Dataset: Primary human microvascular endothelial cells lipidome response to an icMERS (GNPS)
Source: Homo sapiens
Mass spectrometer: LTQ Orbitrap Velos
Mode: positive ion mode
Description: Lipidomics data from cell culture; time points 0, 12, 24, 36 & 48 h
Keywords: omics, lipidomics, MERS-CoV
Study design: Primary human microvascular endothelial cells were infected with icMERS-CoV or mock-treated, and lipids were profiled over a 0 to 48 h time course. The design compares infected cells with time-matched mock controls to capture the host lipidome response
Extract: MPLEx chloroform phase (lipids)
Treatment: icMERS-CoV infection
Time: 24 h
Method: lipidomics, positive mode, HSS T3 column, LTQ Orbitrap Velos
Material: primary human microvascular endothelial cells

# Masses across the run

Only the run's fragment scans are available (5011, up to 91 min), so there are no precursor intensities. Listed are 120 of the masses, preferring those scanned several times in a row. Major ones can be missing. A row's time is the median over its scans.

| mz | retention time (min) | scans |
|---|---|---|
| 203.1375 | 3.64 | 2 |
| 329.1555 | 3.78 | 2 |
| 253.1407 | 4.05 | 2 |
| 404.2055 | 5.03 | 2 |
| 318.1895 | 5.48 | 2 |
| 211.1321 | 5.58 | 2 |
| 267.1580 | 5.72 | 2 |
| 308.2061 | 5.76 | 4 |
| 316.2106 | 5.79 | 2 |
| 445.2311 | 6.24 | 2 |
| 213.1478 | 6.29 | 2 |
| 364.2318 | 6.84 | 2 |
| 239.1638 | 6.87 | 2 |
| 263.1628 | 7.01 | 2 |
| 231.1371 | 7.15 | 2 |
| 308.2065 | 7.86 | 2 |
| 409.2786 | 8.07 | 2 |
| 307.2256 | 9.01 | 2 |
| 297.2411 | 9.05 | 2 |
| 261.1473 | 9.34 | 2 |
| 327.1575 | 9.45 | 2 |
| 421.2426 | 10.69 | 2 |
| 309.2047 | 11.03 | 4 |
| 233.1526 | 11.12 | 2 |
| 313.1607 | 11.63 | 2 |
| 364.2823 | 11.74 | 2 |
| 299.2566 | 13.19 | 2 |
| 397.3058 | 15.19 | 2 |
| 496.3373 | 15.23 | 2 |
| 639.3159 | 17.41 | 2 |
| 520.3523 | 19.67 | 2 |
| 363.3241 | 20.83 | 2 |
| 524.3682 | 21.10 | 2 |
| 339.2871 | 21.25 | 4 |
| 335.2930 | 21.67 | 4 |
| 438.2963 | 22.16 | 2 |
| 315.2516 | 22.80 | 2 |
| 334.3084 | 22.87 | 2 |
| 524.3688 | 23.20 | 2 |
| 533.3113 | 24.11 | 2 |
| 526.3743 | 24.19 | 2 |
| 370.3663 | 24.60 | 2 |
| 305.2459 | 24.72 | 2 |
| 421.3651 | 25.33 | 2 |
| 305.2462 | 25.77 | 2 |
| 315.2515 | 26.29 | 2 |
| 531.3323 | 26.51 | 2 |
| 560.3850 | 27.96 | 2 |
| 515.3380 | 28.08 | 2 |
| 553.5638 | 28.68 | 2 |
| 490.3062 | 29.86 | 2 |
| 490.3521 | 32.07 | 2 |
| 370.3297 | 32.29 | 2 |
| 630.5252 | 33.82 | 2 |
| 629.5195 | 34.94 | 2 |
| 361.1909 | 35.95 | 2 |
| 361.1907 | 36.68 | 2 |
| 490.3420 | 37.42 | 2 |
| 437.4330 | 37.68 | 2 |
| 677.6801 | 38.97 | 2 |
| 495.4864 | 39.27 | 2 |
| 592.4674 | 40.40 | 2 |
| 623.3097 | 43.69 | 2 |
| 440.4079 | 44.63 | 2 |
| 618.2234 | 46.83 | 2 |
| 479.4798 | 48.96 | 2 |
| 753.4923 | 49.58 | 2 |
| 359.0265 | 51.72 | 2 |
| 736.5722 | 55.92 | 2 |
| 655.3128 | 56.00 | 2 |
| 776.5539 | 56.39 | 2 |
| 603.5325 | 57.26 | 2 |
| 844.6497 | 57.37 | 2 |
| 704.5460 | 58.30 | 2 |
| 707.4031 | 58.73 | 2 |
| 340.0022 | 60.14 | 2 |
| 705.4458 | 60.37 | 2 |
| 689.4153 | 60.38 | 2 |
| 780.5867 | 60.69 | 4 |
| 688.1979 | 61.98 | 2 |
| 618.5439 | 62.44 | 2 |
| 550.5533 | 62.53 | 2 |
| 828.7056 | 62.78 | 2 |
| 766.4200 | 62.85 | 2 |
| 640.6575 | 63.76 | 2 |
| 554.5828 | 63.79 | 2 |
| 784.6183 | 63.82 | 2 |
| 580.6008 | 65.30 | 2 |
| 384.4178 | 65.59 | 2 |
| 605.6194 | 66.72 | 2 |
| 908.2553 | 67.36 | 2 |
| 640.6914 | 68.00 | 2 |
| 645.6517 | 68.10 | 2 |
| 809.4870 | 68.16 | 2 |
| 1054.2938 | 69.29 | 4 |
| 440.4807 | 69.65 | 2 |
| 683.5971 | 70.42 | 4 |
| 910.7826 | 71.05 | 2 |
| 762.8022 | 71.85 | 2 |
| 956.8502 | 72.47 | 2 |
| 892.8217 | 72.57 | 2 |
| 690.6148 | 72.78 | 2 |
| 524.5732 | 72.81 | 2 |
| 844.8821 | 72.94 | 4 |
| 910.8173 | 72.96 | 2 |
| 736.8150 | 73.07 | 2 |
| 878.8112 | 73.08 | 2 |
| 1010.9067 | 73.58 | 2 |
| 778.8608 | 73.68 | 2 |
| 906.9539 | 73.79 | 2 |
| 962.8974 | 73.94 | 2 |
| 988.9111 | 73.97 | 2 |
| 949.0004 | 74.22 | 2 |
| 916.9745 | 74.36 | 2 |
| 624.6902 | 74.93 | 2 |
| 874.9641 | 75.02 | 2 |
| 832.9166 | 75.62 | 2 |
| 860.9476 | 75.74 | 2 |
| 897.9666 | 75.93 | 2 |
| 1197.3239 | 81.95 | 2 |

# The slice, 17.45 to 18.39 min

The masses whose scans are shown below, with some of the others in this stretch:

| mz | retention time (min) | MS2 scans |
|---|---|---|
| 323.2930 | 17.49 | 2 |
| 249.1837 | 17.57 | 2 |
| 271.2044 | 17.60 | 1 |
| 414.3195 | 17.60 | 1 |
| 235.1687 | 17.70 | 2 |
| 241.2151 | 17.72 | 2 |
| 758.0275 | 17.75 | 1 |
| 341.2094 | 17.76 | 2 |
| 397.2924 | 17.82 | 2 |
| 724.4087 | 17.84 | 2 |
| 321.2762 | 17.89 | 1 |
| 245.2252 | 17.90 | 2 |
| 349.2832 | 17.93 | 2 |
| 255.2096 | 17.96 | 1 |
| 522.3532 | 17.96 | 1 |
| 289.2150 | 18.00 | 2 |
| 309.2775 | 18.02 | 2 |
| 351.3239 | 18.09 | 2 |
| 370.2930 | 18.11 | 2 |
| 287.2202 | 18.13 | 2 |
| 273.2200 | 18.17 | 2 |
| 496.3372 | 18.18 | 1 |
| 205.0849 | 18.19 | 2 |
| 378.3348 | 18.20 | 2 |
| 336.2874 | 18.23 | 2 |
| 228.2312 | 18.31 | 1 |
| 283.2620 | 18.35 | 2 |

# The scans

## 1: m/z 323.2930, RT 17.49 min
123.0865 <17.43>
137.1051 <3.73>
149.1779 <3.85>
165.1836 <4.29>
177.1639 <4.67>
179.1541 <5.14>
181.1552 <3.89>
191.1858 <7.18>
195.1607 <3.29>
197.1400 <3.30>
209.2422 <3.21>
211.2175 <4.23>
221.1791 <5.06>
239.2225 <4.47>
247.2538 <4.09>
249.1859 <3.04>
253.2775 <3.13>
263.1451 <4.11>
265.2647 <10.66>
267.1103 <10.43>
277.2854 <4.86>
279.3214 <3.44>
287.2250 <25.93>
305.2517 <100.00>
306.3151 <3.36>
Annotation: Ion formula C21H39O2+; adduct and structure open. A better scan would help confirm this. Some main peaks are unassigned, so the spectrum may be mixed.

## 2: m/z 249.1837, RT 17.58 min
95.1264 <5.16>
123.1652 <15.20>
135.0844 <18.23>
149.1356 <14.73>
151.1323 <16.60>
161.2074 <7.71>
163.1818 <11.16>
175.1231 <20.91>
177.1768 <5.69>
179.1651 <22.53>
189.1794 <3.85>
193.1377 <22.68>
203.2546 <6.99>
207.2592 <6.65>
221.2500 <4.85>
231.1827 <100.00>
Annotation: Best ion formula, uncertain: C16H25O2+. A better scan would help confirm this. Some main peaks are unassigned, so the spectrum may be mixed.

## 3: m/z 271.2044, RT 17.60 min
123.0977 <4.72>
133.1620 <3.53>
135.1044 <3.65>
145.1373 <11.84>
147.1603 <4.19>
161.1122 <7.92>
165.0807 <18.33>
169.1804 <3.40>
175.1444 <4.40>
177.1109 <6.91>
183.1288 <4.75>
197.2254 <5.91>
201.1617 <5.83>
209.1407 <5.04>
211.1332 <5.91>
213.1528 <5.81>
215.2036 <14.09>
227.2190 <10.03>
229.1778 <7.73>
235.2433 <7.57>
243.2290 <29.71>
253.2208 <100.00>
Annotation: Best ion formula, uncertain: C19H27O+. A better scan would help confirm this. Some main peaks are unassigned, so the spectrum may be mixed.

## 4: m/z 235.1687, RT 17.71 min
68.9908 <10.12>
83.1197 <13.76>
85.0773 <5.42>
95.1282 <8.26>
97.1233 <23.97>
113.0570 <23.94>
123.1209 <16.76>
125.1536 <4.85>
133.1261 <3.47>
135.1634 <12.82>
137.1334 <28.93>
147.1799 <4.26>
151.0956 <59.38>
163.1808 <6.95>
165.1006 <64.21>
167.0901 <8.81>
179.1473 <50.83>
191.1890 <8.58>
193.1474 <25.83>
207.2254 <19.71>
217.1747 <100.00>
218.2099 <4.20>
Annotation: Ion formula C15H23O2+; adduct and structure open. A better scan would help confirm this. Some main peaks are unassigned, so the spectrum may be mixed.

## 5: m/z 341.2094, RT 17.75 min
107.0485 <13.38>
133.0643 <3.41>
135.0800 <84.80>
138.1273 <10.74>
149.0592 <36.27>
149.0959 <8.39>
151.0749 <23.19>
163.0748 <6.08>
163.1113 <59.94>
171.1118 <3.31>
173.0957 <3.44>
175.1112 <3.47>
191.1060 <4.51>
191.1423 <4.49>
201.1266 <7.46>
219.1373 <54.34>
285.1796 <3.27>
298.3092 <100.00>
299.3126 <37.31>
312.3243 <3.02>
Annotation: Likely formula C22H28O3 ([M+H]+, ion C22H29O3+). Estimated probability 0.94.
Peaks: 107.0485: C7H7O+ | 135.0800: C9H11O+ | 149.0592: C9H9O2+ (loss of C13H20O) | 149.0959: C10H13O+ (loss of C12H16O2) | 151.0749: C9H11O2+ (loss of C13H18O) | 163.0748: C10H11O2+ (loss of C12H18O) | 163.1113: C11H15O+ (loss of C11H14O2) | 191.1060: C12H15O2+ (loss of C10H14O) | 191.1423: C13H19O+ (loss of C9H10O2) | 201.1266: C14H17O+ (loss of C8H12O2) | 219.1373: C14H19O2+ (loss of C8H10O)

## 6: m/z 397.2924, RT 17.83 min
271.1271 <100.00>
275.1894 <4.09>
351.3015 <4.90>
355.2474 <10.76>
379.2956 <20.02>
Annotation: Ion formula C23H41O5+; adduct and structure open. A better scan would help confirm this. Some main peaks are unassigned, so the spectrum may be mixed.

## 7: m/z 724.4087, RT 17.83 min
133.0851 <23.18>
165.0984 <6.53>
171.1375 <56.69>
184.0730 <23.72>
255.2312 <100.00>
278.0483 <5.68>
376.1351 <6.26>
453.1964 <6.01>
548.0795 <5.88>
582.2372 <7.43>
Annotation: Formula candidates: C34H62NO15+ 0.62. Top candidate: [M+NH4]+ of C34H58O15. Under C34H62NO15+: peaks explained: 582.2372 C24H40NO15+, 453.1964 C19H33O12+, 255.2312 C16H31O2+, 171.1375 C10H19O2+, 133.0851 C6H13O3+. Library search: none.

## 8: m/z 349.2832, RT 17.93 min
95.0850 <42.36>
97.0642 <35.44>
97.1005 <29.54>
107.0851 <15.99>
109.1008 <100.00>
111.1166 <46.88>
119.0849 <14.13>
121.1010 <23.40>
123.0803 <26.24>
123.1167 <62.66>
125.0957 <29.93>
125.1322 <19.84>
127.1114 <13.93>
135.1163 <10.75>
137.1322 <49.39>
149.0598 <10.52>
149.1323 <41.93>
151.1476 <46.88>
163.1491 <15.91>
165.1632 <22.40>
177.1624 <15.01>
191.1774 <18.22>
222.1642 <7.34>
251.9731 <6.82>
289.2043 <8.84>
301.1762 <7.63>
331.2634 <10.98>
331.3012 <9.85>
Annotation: Low-mass fragments fit 165.1632 C12H21+, 151.1476 C11H19+, 149.1323 C11H17+, 137.1322 C10H17+, 135.1163 C10H15+, 127.1114 C8H15O+, 125.1322 C9H17+, 125.0957 C8H13O+, 123.1167 C9H15+, 123.0803 C8H11O+, 121.1010 C9H13+, 119.0849 C9H11+, 111.1166 C8H15+, 109.1008 C8H13+, 107.0851 C8H11+, 97.1005 C7H13+, 97.0642 C6H9O+, 95.0850 C7H11+. No formula scored well. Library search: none.

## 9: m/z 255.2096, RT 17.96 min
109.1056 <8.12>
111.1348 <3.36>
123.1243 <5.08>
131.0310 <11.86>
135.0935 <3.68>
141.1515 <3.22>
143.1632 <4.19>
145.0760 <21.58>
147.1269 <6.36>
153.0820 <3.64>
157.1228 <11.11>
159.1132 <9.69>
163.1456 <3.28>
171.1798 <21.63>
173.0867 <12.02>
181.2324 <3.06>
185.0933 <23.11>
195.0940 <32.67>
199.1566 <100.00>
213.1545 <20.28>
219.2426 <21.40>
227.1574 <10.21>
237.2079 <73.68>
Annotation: Best ion formula, uncertain: C19H27+. Another ion of the same compound would help confirm this. Some main peaks are unassigned, so the spectrum may be mixed.

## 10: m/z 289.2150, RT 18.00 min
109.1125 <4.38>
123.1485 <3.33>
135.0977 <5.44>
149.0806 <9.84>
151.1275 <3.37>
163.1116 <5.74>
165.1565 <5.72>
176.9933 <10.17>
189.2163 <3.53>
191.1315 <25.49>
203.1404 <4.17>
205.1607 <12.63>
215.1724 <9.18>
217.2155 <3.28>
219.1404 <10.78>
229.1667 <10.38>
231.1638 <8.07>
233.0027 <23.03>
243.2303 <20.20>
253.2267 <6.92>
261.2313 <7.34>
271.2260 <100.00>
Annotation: Ion formula C19H29O2+; adduct and structure open. A better scan would help confirm this. Some main peaks are unassigned, so the spectrum may be mixed.

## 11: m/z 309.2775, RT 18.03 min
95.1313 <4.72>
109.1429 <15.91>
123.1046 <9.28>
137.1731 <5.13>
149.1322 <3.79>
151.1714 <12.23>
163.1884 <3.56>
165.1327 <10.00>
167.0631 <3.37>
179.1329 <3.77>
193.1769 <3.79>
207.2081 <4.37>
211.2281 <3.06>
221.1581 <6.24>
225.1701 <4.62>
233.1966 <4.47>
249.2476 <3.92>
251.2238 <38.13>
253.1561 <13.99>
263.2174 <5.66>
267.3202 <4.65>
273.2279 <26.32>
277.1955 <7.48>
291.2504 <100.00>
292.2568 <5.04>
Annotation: Ion formula C20H37O2+; adduct and structure open. A better scan would help confirm this. Some main peaks are unassigned, so the spectrum may be mixed.

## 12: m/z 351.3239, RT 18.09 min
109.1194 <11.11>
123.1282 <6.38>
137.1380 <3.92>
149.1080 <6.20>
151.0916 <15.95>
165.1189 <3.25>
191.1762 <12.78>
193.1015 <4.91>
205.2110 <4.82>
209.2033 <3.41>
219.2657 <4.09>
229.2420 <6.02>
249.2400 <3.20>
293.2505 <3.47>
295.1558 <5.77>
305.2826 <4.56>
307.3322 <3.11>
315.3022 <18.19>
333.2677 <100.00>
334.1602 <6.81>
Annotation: Best ion formula, uncertain: C23H43O2+. A better scan would help confirm this. Some main peaks are unassigned, so the spectrum may be mixed.

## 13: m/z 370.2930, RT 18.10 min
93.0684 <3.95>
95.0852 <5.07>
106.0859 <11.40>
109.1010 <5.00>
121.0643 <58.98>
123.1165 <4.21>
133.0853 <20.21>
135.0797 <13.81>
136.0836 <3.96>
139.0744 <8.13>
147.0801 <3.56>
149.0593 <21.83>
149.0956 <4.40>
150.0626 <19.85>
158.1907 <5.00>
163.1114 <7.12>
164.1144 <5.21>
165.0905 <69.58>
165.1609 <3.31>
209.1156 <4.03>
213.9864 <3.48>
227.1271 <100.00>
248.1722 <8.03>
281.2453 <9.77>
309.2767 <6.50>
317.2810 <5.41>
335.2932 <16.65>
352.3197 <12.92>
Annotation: Likely formula C21H36O4 ([M+NH4]+, ion C21H40NO4+). Estimated probability 0.84.
Peaks: 95.0852: C7H11+ | 109.1010: C8H13+ | 121.0643: C8H9O+ | 123.1165: C9H15+ | 135.0797: C9H11O+ | 139.0744: C8H11O2+ | 149.0593: C9H9O2+ | 149.0956: C10H13O+ | 158.1907: C10H24N+ | 163.1114: C11H15O+ | 165.0905: C10H13O2+ | 227.1271: C12H19O4+ (loss of C9H21N) | 309.2767: C20H37O2+ (loss of CH3NO2)

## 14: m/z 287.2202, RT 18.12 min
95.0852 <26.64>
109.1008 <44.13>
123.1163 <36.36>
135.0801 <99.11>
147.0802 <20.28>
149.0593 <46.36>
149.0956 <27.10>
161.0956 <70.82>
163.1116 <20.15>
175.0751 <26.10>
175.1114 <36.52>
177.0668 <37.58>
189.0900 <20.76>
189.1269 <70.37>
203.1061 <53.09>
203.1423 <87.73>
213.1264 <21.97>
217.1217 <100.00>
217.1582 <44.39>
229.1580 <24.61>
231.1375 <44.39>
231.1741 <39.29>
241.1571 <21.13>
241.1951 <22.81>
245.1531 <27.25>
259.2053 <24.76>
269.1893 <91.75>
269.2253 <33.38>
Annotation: Ion formula C16H31O4+; adduct and structure open. A better scan would help confirm this.

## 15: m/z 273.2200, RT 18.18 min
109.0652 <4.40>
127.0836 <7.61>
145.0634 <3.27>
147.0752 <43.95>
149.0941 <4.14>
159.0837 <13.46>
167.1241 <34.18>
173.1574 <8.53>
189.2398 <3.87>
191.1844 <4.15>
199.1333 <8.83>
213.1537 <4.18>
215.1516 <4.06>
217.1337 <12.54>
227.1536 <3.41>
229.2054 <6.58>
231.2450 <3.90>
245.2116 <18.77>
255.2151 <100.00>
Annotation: Ion formula C19H29O+; adduct and structure open. A better scan would help confirm this. Some main peaks are unassigned, so the spectrum may be mixed.

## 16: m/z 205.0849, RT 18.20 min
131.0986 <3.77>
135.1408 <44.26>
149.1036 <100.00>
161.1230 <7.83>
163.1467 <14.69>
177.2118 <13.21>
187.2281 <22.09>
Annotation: Best ion formula, uncertain: C12H13O3+. A better scan would help confirm this. Some main peaks are unassigned, so the spectrum may be mixed.

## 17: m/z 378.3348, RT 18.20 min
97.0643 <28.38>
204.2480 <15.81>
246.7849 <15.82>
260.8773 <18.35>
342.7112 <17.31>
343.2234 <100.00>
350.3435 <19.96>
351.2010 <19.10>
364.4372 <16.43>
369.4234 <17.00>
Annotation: Best ion formula, uncertain: C24H44NO2+. A better scan would help confirm this.

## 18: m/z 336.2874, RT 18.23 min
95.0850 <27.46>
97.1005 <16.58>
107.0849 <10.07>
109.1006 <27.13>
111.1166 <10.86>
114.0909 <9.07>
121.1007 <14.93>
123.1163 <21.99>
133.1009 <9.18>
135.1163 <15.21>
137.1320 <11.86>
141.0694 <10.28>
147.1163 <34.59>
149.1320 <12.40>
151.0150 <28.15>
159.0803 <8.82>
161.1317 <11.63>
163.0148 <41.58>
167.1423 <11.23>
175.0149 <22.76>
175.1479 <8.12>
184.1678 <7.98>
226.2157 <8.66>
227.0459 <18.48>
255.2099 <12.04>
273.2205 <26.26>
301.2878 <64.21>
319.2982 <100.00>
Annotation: Ion formula C21H38NO2+; adduct and structure open.

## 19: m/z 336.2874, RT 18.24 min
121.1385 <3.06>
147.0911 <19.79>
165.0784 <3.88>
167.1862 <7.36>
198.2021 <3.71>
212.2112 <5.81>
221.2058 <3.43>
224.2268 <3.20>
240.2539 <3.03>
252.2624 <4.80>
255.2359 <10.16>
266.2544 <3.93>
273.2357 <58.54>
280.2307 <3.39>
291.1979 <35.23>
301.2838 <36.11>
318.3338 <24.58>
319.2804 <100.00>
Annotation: Ion formula C21H38NO2+; adduct and structure open. A better scan would help confirm this. Some main peaks are unassigned, so the spectrum may be mixed.

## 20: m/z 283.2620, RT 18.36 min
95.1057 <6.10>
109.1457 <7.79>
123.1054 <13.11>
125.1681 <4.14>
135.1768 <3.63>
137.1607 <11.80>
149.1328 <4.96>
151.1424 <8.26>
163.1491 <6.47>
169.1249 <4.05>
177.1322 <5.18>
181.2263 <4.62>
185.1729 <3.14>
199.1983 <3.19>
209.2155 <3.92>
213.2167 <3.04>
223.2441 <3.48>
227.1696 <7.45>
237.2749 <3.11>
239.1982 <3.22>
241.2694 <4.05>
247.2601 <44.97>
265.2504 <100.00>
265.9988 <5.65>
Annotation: Ion formula C18H35O2+; adduct and structure open.

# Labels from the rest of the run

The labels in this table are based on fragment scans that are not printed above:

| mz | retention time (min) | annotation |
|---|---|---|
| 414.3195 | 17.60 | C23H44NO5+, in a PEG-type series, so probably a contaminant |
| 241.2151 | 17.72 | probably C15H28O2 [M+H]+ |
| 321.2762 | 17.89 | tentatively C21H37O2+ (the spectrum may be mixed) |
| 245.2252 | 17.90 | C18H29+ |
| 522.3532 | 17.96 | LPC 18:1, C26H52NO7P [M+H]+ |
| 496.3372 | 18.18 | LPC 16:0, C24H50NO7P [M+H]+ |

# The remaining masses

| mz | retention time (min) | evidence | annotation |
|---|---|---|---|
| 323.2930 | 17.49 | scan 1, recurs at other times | probably C21H39O2+ (the spectrum may be mixed) (perhaps background, or a peak's tail) |
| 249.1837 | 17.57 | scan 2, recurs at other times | tentatively C16H25O2+ (the spectrum may be mixed) (perhaps background, or a peak's tail) |
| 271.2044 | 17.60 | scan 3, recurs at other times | tentatively C19H27O+ (the spectrum may be mixed) (perhaps background, or a peak's tail) |
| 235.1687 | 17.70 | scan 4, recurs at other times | probably C15H23O2+ (the spectrum may be mixed) (perhaps background, or a peak's tail) |
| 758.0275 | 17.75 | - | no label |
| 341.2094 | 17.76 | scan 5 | probably C22H28O3 [M+H]+ |
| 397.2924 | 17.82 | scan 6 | probably C23H41O5+ (the spectrum may be mixed) |
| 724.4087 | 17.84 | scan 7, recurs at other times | no label (perhaps background, or a peak's tail) |
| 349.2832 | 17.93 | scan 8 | no label |
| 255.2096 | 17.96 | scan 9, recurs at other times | tentatively C19H27+ (the spectrum may be mixed) (perhaps background, or a peak's tail) |
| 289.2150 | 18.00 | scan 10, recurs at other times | probably C19H29O2+ (the spectrum may be mixed) (perhaps background, or a peak's tail) |
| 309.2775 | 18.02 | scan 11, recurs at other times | probably C20H37O2+ (the spectrum may be mixed) (perhaps background, or a peak's tail) |
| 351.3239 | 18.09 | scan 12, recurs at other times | tentatively C23H43O2+ (the spectrum may be mixed) (perhaps background, or a peak's tail) |
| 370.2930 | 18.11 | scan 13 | probably C21H36O4 [M+NH4]+, in a PEG-type series, so probably a contaminant |
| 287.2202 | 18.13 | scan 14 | probably C16H31O4+ |
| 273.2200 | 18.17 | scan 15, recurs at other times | probably C19H29O+ (the spectrum may be mixed) (perhaps background, or a peak's tail) |
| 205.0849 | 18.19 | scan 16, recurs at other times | tentatively C12H13O3+ (the spectrum may be mixed) (perhaps background, or a peak's tail) |
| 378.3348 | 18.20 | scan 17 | tentatively C24H44NO2+ |
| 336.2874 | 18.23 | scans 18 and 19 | probably C21H38NO2+ |
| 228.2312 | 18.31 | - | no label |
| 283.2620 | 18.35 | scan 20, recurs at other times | probably C18H35O2+ (perhaps background, or a peak's tail) |